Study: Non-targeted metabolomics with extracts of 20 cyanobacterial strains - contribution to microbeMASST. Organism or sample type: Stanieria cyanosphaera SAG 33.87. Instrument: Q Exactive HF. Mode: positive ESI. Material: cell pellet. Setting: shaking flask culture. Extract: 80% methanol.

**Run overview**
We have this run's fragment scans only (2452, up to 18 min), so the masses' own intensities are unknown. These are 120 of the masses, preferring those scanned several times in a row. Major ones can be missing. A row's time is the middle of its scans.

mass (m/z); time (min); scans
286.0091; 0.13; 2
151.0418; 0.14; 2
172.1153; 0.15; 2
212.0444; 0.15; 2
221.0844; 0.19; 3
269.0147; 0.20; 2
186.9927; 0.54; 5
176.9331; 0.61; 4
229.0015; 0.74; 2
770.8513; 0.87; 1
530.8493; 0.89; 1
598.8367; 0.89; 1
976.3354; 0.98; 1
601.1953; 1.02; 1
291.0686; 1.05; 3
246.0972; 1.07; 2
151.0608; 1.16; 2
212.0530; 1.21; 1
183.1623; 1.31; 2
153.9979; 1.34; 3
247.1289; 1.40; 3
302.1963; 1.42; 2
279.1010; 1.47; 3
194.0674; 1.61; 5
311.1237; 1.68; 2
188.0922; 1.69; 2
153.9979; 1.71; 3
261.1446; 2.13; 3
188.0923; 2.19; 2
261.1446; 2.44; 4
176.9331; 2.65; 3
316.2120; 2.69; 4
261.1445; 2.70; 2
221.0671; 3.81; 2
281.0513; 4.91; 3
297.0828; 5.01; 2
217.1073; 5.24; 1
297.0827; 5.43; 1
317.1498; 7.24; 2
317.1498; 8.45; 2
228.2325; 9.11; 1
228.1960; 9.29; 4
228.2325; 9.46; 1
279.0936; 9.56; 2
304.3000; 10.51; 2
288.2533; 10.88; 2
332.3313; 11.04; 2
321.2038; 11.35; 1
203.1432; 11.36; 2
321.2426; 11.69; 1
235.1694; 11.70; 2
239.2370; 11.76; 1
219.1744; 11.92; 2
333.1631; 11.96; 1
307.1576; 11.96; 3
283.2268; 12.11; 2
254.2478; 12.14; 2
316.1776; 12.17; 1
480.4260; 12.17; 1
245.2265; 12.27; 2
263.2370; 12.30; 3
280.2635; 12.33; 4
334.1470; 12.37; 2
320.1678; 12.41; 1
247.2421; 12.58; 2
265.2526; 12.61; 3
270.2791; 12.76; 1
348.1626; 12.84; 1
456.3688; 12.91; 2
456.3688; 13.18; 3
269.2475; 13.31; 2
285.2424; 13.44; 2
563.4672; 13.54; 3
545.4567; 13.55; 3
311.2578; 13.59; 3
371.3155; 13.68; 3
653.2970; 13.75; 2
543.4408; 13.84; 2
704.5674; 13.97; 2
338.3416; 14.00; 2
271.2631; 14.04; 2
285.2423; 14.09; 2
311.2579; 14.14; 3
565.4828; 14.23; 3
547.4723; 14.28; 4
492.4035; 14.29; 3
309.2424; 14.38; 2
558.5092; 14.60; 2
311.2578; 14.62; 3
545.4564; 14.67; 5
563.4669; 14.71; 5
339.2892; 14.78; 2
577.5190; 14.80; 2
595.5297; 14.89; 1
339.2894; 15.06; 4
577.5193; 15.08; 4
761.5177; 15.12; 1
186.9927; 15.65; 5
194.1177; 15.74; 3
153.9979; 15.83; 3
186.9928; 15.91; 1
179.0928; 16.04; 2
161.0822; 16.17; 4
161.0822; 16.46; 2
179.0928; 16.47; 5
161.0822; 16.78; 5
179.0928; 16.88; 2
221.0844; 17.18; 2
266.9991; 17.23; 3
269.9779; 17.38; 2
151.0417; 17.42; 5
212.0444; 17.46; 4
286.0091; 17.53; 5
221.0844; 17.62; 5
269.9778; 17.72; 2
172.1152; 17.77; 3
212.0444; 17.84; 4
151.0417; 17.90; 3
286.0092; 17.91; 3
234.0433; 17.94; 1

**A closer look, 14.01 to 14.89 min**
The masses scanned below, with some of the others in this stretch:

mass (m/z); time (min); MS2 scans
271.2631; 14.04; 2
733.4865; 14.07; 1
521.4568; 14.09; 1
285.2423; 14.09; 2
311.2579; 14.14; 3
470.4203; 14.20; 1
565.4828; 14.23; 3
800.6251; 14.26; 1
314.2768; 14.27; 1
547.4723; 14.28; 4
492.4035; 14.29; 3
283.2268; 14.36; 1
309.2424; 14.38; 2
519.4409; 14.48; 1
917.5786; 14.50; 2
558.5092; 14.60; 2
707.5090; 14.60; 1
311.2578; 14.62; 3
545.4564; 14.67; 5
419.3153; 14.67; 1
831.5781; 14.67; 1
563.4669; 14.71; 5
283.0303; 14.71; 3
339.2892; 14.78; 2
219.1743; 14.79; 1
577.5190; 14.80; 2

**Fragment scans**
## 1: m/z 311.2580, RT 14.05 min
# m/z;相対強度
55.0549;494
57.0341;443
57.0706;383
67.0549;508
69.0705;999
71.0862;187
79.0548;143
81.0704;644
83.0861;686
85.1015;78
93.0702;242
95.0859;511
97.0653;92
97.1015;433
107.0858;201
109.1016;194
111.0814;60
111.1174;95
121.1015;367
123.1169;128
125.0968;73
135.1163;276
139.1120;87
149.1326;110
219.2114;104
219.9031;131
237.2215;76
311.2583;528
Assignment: Composition C19H35O3+; not identified further. Confidence 1.00.
Peak formulas, by exact mass: m/z 55.0549 C4H7+; m/z 57.0341 C3H5O+; m/z 57.0706 C4H9+; m/z 67.0549 C5H7+; m/z 69.0705 C5H9+; m/z 71.0862 C5H11+; m/z 79.0548 C6H7+; m/z 81.0704 C6H9+; m/z 83.0861 C6H11+; m/z 85.1015 C6H13+; m/z 93.0702 C7H9+; m/z 95.0859 C7H11+; m/z 97.0653 C6H9O+; m/z 97.1015 C7H13+; m/z 107.0858 C8H11+; m/z 109.1016 C8H13+; m/z 111.0814 C7H11O+; m/z 111.1174 C8H15+; m/z 121.1015 C9H13+; m/z 123.1169 C9H15+; m/z 125.0968 C8H13O+; m/z 135.1163 C10H15+; m/z 139.1120 C9H15O+; m/z 149.1326 C11H17+; m/z 219.2114 C16H27+ loss of C3H8O3; m/z 237.2215 C16H29O+ loss of C3H6O2; m/z 311.2583 C19H35O3+ (precursor)

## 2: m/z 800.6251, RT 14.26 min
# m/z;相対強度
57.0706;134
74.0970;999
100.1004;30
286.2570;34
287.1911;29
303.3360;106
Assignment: Low-mass fragments fit 74.0970 C4H12N+, 57.0706 C4H9+.

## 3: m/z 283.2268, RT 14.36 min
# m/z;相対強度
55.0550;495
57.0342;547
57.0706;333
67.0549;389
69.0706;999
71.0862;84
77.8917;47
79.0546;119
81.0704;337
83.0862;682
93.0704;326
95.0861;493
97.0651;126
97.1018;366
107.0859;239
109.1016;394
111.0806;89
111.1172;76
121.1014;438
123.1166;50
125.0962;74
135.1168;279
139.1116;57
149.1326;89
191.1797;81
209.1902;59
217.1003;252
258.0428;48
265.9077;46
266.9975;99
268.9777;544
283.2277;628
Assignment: Likely formula C17H32O4 ([M+H-H2O]+, ion C17H31O3+). Confidence 0.81.
Peak formulas, by exact mass: m/z 55.0550 C4H7+; m/z 57.0342 C3H5O+; m/z 57.0706 C4H9+; m/z 67.0549 C5H7+; m/z 69.0706 C5H9+; m/z 71.0862 C5H11+; m/z 79.0546 C6H7+; m/z 81.0704 C6H9+; m/z 83.0862 C6H11+; m/z 93.0704 C7H9+; m/z 95.0861 C7H11+; m/z 97.0651 C6H9O+; m/z 97.1018 C7H13+; m/z 107.0859 C8H11+; m/z 109.1016 C8H13+; m/z 111.0806 C7H11O+; m/z 111.1172 C8H15+; m/z 121.1014 C9H13+; m/z 123.1166 C9H15+; m/z 125.0962 C8H13O+; m/z 135.1168 C10H15+; m/z 139.1116 C9H15O+; m/z 149.1326 C11H17+; m/z 191.1797 C14H23+ loss of C3H8O3; m/z 209.1902 C14H25O+ loss of C3H6O2; m/z 283.2277 C17H31O3+ (precursor)

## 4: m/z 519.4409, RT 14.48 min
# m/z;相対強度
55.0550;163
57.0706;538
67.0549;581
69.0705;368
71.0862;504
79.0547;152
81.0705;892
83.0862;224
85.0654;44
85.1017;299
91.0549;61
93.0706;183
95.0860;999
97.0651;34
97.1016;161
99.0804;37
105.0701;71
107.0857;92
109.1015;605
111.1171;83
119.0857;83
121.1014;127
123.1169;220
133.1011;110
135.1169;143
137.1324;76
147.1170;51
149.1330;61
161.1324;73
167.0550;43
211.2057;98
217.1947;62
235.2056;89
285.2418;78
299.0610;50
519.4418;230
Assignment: Tentative composition C33H59O4+. Confidence 0.76.
Peak formulas, by exact mass: m/z 55.0550 C4H7+; m/z 57.0706 C4H9+; m/z 67.0549 C5H7+; m/z 69.0705 C5H9+; m/z 71.0862 C5H11+; m/z 79.0547 C6H7+; m/z 81.0705 C6H9+; m/z 83.0862 C6H11+; m/z 85.0654 C5H9O+; m/z 85.1017 C6H13+; m/z 91.0549 C7H7+; m/z 93.0706 C7H9+; m/z 95.0860 C7H11+; m/z 97.1016 C7H13+; m/z 105.0701 C8H9+; m/z 107.0857 C8H11+; m/z 109.1015 C8H13+; m/z 111.1171 C8H15+; m/z 119.0857 C9H11+; m/z 121.1014 C9H13+; m/z 123.1169 C9H15+; m/z 133.1011 C10H13+; m/z 135.1169 C10H15+; m/z 137.1324 C10H17+; m/z 147.1170 C11H15+; m/z 149.1330 C11H17+; m/z 161.1324 C12H17+; m/z 211.2057 C14H27O+; m/z 235.2056 C16H27O+; m/z 519.4418 C33H59O4+ (precursor)

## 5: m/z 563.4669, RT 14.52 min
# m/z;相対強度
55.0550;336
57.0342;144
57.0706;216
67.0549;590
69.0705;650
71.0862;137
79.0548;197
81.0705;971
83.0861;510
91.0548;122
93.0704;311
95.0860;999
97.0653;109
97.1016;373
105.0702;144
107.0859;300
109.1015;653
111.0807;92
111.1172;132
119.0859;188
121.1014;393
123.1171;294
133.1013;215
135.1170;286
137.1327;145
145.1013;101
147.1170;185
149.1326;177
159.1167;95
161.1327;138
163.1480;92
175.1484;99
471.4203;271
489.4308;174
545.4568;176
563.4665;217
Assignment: Tentative composition C33H64NaO5+. This ion alone may not settle the call. Confidence 0.82.
Peak formulas, by exact mass: m/z 55.0550 C4H7+; m/z 57.0342 C3H5O+; m/z 57.0706 C4H9+; m/z 67.0549 C5H7+; m/z 69.0705 C5H9+; m/z 71.0862 C5H11+; m/z 79.0548 C6H7+; m/z 81.0705 C6H9+; m/z 83.0861 C6H11+; m/z 91.0548 C7H7+; m/z 93.0704 C7H9+; m/z 95.0860 C7H11+; m/z 97.0653 C6H9O+; m/z 97.1016 C7H13+; m/z 105.0702 C8H9+; m/z 107.0859 C8H11+; m/z 109.1015 C8H13+; m/z 111.0807 C7H11O+; m/z 111.1172 C8H15+; m/z 119.0859 C9H11+; m/z 121.1014 C9H13+; m/z 123.1171 C9H15+; m/z 133.1013 C10H13+; m/z 135.1170 C10H15+; m/z 137.1327 C10H17+; m/z 145.1013 C11H13+; m/z 147.1170 C11H15+; m/z 149.1326 C11H17+; m/z 159.1167 C12H15+; m/z 161.1327 C12H17+; m/z 163.1480 C12H19+; m/z 175.1484 C13H19+; m/z 471.4203 C32H55O2+; m/z 545.4568 C33H62NaO4+ loss of H2O; m/z 563.4665 C33H64NaO5+ (precursor)

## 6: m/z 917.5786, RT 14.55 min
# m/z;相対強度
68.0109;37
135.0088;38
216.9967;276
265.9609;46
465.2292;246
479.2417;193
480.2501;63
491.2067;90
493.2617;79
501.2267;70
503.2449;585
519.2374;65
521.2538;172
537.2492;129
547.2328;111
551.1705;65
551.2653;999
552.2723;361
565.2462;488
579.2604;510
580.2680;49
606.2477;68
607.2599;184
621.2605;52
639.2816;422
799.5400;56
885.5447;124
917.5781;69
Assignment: Tentative composition C56H77N4O7+. Confidence 0.54.
Peak formulas, by exact mass: m/z 216.9967 C5H3N3O7+•; m/z 479.2417 C27H33N3O5+•; m/z 480.2501 C27H34N3O5+; m/z 493.2617 C31H33N4O2+; m/z 537.2492 C29H35N3O7+•; m/z 547.2328 C30H33N3O7+•; m/z 551.2653 C30H37N3O7+•; m/z 552.2723 C30H38N3O7+; m/z 565.2462 C33H33N4O5+; m/z 579.2604 C34H35N4O5+; m/z 607.2599 C37H37NO7+•; m/z 621.2605 C37H37N2O7+; m/z 639.2816 C36H39N4O7+; m/z 799.5400 C48H71N4O6+; m/z 917.5781 C56H77N4O7+ (precursor)
Possible structures for C56H76N4O7 [M+H]+ (probability): C=Cc1c(C)c2cc3nc(c4c5nc(cc6[nH]c(cc1[nH]2)c(C)c6CC)C(C)=C5C(=O)OC4(OC)C(=O)OC)C(CCC(=O)OCC=C(C)CCCC(C)CCCC(C)CCCC(C)C)C3C 27%; C=Cc1c2[nH]c(c1C)C=C1N=C(C(=C(O)C(=O)OC)C3=NC(=CC4=NC(=C2)C(C)=C4CC)C(C)=C3C(=O)OC)C(CCC(=O)OCC=C(C)CCCC(C)CCCC(C)CCCC(C)C)C1C 4%; something else 69%

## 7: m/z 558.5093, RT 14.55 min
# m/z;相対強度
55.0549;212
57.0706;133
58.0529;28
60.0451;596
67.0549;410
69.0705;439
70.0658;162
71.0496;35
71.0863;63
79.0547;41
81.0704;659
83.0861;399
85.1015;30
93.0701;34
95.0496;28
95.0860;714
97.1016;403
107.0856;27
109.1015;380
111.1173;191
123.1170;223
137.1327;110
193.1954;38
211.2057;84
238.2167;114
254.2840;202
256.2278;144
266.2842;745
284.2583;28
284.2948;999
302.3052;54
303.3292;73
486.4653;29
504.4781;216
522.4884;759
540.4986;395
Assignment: Likely the lipid Cer 33:0;O4 (C33H67NO5, [M+H]+). Confidence 0.87.
Peak formulas, by exact mass: m/z 55.0549 C4H7+; m/z 57.0706 C4H9+; m/z 60.0451 C2H6NO+; m/z 67.0549 C5H7+; m/z 69.0705 C5H9+; m/z 70.0658 C4H8N+; m/z 71.0863 C5H11+; m/z 79.0547 C6H7+; m/z 81.0704 C6H9+; m/z 83.0861 C6H11+; m/z 95.0860 C7H11+; m/z 97.1016 C7H13+; m/z 109.1015 C8H13+; m/z 111.1173 C8H15+; m/z 123.1170 C9H15+; m/z 137.1327 C10H17+; m/z 211.2057 C14H27O+; m/z 238.2167 C15H28NO+; m/z 256.2278 C15H30NO2+; m/z 266.2842 C18H36N+; m/z 284.2948 C18H38NO+; m/z 504.4781 C33H62NO2+ loss of 3 H2O; m/z 522.4884 C33H64NO3+ loss of 2 H2O

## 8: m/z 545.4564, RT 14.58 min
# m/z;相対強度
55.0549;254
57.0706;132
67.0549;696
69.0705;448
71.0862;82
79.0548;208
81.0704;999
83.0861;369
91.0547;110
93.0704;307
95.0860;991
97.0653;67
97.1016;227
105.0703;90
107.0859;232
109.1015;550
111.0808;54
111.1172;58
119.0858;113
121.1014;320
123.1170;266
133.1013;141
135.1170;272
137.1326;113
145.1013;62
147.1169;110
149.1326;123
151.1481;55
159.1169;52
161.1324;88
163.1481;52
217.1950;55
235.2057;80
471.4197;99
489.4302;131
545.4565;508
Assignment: Tentative composition C35H61O4+. Confidence 0.70.
Peak formulas, by exact mass: m/z 55.0549 C4H7+; m/z 57.0706 C4H9+; m/z 67.0549 C5H7+; m/z 69.0705 C5H9+; m/z 71.0862 C5H11+; m/z 79.0548 C6H7+; m/z 81.0704 C6H9+; m/z 83.0861 C6H11+; m/z 91.0547 C7H7+; m/z 93.0704 C7H9+; m/z 95.0860 C7H11+; m/z 97.0653 C6H9O+; m/z 97.1016 C7H13+; m/z 105.0703 C8H9+; m/z 107.0859 C8H11+; m/z 109.1015 C8H13+; m/z 111.0808 C7H11O+; m/z 111.1172 C8H15+; m/z 119.0858 C9H11+; m/z 121.1014 C9H13+; m/z 123.1170 C9H15+; m/z 133.1013 C10H13+; m/z 135.1170 C10H15+; m/z 137.1326 C10H17+; m/z 145.1013 C11H13+; m/z 147.1169 C11H15+; m/z 149.1326 C11H17+; m/z 151.1481 C11H19+; m/z 159.1169 C12H15+; m/z 161.1324 C12H17+; m/z 163.1481 C12H19+; m/z 217.1950 C16H25+; m/z 235.2057 C16H27O+; m/z 471.4197 C32H55O2+ loss of C3H6O2; m/z 545.4565 C35H61O4+ (precursor)

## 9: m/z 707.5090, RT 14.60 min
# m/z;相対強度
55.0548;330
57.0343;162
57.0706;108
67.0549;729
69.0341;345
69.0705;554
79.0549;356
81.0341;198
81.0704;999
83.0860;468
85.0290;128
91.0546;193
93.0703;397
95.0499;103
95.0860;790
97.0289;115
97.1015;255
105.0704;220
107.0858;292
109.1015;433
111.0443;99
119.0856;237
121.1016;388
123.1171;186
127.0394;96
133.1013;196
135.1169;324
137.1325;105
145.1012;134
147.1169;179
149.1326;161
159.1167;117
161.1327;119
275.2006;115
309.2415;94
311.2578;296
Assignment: Ranked ion formulas (unconfirmed): C41H71O9+ 0.87. If right, neutral C41H70O9, [M+H]+. Assuming C41H71O9+: peaks explained: 275.2006 C18H27O2+, 161.1327 C12H17+, 159.1167 C12H15+, 149.1326 C11H17+, 147.1169 C11H15+, 145.1012 C11H13+, 137.1325 C10H17+, 135.1169 C10H15+, 133.1013 C10H13+, 127.0394 C6H7O3+, 123.1171 C9H15+, 121.1016 C9H13+, 119.0856 C9H11+, 111.0443 C6H7O2+, 109.1015 C8H13+, 107.0858 C8H11+, 105.0704 C8H9+, 97.1015 C7H13+, 97.0289 C5H5O2+, 95.0860 C7H11+, 95.0499 C6H7O+, 93.0703 C7H9+, 91.0546 C7H7+, 85.0290 C4H5O2+, 83.0860 C6H11+, 81.0704 C6H9+, 81.0341 C5H5O+, 79.0549 C6H7+, 69.0705 C5H9+, 69.0341 C4H5O+, 67.0549 C5H7+, 57.0706 C4H9+, 57.0343 C3H5O+, 55.0548 C4H7+.

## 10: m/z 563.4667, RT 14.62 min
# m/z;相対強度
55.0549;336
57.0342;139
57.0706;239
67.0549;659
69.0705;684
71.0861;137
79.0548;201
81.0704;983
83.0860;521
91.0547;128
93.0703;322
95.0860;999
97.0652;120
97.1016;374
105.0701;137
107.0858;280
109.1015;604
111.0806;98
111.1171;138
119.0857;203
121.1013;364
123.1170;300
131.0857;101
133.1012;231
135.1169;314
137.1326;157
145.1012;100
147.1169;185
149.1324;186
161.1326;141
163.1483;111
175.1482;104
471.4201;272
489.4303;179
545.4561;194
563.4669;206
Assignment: Tentative composition C33H64NaO5+. This ion alone may not settle the call. Confidence 0.85.
Peak formulas, by exact mass: m/z 55.0549 C4H7+; m/z 57.0342 C3H5O+; m/z 57.0706 C4H9+; m/z 67.0549 C5H7+; m/z 69.0705 C5H9+; m/z 71.0861 C5H11+; m/z 79.0548 C6H7+; m/z 81.0704 C6H9+; m/z 83.0860 C6H11+; m/z 91.0547 C7H7+; m/z 93.0703 C7H9+; m/z 95.0860 C7H11+; m/z 97.0652 C6H9O+; m/z 97.1016 C7H13+; m/z 105.0701 C8H9+; m/z 107.0858 C8H11+; m/z 109.1015 C8H13+; m/z 111.0806 C7H11O+; m/z 111.1171 C8H15+; m/z 119.0857 C9H11+; m/z 121.1013 C9H13+; m/z 123.1170 C9H15+; m/z 131.0857 C10H11+; m/z 133.1012 C10H13+; m/z 135.1169 C10H15+; m/z 137.1326 C10H17+; m/z 145.1012 C11H13+; m/z 147.1169 C11H15+; m/z 149.1324 C11H17+; m/z 161.1326 C12H17+; m/z 163.1483 C12H19+; m/z 175.1482 C13H19+; m/z 545.4561 C33H62NaO4+ loss of H2O; m/z 563.4669 C33H64NaO5+ (precursor)

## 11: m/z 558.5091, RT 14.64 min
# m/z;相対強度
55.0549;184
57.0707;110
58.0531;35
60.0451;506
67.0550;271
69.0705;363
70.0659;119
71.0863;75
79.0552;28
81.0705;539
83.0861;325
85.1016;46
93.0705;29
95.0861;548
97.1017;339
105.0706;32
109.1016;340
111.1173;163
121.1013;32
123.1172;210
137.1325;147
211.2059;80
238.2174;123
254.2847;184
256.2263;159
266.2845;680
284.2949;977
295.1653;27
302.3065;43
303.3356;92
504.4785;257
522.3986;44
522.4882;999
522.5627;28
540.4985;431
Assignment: Likely the lipid Cer 33:0;O4 (C33H67NO5, [M+H]+). Confidence 0.88.
Peak formulas, by exact mass: m/z 55.0549 C4H7+; m/z 57.0707 C4H9+; m/z 60.0451 C2H6NO+; m/z 67.0550 C5H7+; m/z 69.0705 C5H9+; m/z 70.0659 C4H8N+; m/z 71.0863 C5H11+; m/z 81.0705 C6H9+; m/z 83.0861 C6H11+; m/z 85.1016 C6H13+; m/z 95.0861 C7H11+; m/z 97.1017 C7H13+; m/z 109.1016 C8H13+; m/z 111.1173 C8H15+; m/z 123.1172 C9H15+; m/z 137.1325 C10H17+; m/z 211.2059 C14H27O+; m/z 238.2174 C15H28NO+; m/z 254.2847 C17H36N+; m/z 266.2845 C18H36N+; m/z 284.2949 C18H38NO+; m/z 302.3065 C18H40NO2+; m/z 504.4785 C33H62NO2+ loss of 3 H2O; m/z 522.4882 C33H64NO3+ loss of 2 H2O

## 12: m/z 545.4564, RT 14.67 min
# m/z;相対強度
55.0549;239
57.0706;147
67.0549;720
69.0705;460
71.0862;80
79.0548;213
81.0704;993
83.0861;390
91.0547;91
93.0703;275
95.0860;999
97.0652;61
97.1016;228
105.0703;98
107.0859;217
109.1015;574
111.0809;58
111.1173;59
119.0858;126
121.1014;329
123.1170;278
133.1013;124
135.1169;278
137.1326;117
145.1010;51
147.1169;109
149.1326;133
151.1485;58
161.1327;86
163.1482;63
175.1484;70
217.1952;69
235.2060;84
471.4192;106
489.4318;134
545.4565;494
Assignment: Tentative composition C35H61O4+. Confidence 0.70.
Peak formulas, by exact mass: m/z 55.0549 C4H7+; m/z 57.0706 C4H9+; m/z 67.0549 C5H7+; m/z 69.0705 C5H9+; m/z 71.0862 C5H11+; m/z 79.0548 C6H7+; m/z 81.0704 C6H9+; m/z 83.0861 C6H11+; m/z 91.0547 C7H7+; m/z 93.0703 C7H9+; m/z 95.0860 C7H11+; m/z 97.0652 C6H9O+; m/z 97.1016 C7H13+; m/z 105.0703 C8H9+; m/z 107.0859 C8H11+; m/z 109.1015 C8H13+; m/z 111.0809 C7H11O+; m/z 111.1173 C8H15+; m/z 119.0858 C9H11+; m/z 121.1014 C9H13+; m/z 123.1170 C9H15+; m/z 133.1013 C10H13+; m/z 135.1169 C10H15+; m/z 137.1326 C10H17+; m/z 145.1010 C11H13+; m/z 147.1169 C11H15+; m/z 149.1326 C11H17+; m/z 151.1485 C11H19+; m/z 161.1327 C12H17+; m/z 163.1482 C12H19+; m/z 175.1484 C13H19+; m/z 217.1952 C16H25+; m/z 235.2060 C16H27O+; m/z 489.4318 C32H57O3+ loss of C3H4O; m/z 545.4565 C35H61O4+ (precursor)

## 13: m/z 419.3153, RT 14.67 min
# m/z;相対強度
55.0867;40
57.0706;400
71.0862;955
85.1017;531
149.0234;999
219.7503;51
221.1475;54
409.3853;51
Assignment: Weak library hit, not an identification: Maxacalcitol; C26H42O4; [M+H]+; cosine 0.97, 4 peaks. Ranked ion formulas (unconfirmed): C26H43O4+ 0.89. If right, neutral C26H42O4, [M+H]+. Assuming C26H43O4+: assigned ions: 149.0234 C8H5O3+, 85.1017 C6H13+, 71.0862 C5H11+, 57.0706 C4H9+.

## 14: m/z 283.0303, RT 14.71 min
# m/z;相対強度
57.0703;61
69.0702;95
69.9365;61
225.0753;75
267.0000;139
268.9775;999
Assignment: Likely inorganic or metal-containing ion. This scan alone may not settle the call. Confidence 0.78.

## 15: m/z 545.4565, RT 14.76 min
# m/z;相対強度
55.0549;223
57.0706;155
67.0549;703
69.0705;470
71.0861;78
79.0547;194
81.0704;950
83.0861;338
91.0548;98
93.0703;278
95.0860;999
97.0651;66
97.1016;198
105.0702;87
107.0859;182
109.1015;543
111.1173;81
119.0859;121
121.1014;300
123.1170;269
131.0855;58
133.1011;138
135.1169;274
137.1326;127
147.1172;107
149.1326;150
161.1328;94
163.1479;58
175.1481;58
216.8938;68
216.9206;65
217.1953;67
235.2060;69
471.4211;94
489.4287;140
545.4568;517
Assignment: Tentative composition C35H61O4+. Confidence 0.70.
Peak formulas, by exact mass: m/z 55.0549 C4H7+; m/z 57.0706 C4H9+; m/z 67.0549 C5H7+; m/z 69.0705 C5H9+; m/z 71.0861 C5H11+; m/z 79.0547 C6H7+; m/z 81.0704 C6H9+; m/z 83.0861 C6H11+; m/z 91.0548 C7H7+; m/z 93.0703 C7H9+; m/z 95.0860 C7H11+; m/z 97.0651 C6H9O+; m/z 97.1016 C7H13+; m/z 105.0702 C8H9+; m/z 107.0859 C8H11+; m/z 109.1015 C8H13+; m/z 111.1173 C8H15+; m/z 119.0859 C9H11+; m/z 121.1014 C9H13+; m/z 123.1170 C9H15+; m/z 131.0855 C10H11+; m/z 133.1011 C10H13+; m/z 135.1169 C10H15+; m/z 137.1326 C10H17+; m/z 147.1172 C11H15+; m/z 149.1326 C11H17+; m/z 161.1328 C12H17+; m/z 163.1479 C12H19+; m/z 175.1481 C13H19+; m/z 217.1953 C16H25+; m/z 235.2060 C16H27O+; m/z 471.4211 C32H55O2+ loss of C3H6O2; m/z 545.4568 C35H61O4+ (precursor)

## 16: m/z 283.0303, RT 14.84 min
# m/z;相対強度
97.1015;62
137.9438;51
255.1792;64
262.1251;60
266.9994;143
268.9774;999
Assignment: Likely inorganic or metal-containing ion. This scan alone may not settle the call. Confidence 0.78.

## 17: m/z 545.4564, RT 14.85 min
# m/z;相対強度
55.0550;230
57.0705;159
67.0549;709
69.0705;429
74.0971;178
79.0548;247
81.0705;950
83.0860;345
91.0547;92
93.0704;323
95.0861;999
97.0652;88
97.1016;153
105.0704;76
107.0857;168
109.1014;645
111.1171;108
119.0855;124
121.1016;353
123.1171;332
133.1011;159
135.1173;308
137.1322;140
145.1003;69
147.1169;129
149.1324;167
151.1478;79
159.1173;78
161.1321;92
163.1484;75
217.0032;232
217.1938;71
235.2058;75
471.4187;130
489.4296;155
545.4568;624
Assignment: Tentative composition C35H61O4+. Confidence 0.70.
Peak formulas, by exact mass: m/z 55.0550 C4H7+; m/z 57.0705 C4H9+; m/z 67.0549 C5H7+; m/z 69.0705 C5H9+; m/z 79.0548 C6H7+; m/z 81.0705 C6H9+; m/z 83.0860 C6H11+; m/z 91.0547 C7H7+; m/z 93.0704 C7H9+; m/z 95.0861 C7H11+; m/z 97.0652 C6H9O+; m/z 97.1016 C7H13+; m/z 105.0704 C8H9+; m/z 107.0857 C8H11+; m/z 109.1014 C8H13+; m/z 111.1171 C8H15+; m/z 119.0855 C9H11+; m/z 121.1016 C9H13+; m/z 123.1171 C9H15+; m/z 133.1011 C10H13+; m/z 135.1173 C10H15+; m/z 137.1322 C10H17+; m/z 147.1169 C11H15+; m/z 149.1324 C11H17+; m/z 151.1478 C11H19+; m/z 159.1173 C12H15+; m/z 161.1321 C12H17+; m/z 163.1484 C12H19+; m/z 235.2058 C16H27O+; m/z 545.4568 C35H61O4+ (precursor)

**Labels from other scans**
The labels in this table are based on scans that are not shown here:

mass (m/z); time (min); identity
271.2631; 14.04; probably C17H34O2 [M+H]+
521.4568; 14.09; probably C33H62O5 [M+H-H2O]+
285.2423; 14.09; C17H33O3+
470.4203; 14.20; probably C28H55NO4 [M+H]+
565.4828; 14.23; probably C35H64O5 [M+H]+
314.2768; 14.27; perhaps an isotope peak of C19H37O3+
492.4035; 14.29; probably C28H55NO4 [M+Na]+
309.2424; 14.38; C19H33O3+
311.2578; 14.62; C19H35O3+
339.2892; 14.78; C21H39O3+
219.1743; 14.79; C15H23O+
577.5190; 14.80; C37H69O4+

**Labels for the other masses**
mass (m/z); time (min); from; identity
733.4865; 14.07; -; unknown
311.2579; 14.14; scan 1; C19H35O3+
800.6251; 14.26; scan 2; unknown
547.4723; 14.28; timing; probably [M+H-H2O]+ of the molecule that gives 565.4828 (C35H64O5)
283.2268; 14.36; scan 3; probably C17H32O4 [M+H-H2O]+
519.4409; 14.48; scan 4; tentatively C33H59O4+
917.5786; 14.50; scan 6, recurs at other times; tentatively C56H77N4O7+ (perhaps background, or a peak's tail)
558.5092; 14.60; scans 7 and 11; likely Cer 33:0;O4, C33H67NO5 [M+H]+
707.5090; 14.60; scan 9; unknown
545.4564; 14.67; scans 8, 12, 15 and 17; tentatively C35H61O4+
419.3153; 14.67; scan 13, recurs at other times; unknown (perhaps background, or a peak's tail)
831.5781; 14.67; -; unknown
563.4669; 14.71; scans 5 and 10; tentatively C33H64NaO5+
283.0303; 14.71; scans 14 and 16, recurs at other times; probably an inorganic or metal-containing ion (perhaps background, or a peak's tail)

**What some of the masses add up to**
- At 14.23 min, 2 masses probably come from one molecule, C35H64O5: 565.4828 [M+H]+ and 547.4723 [M+H-H2O]+.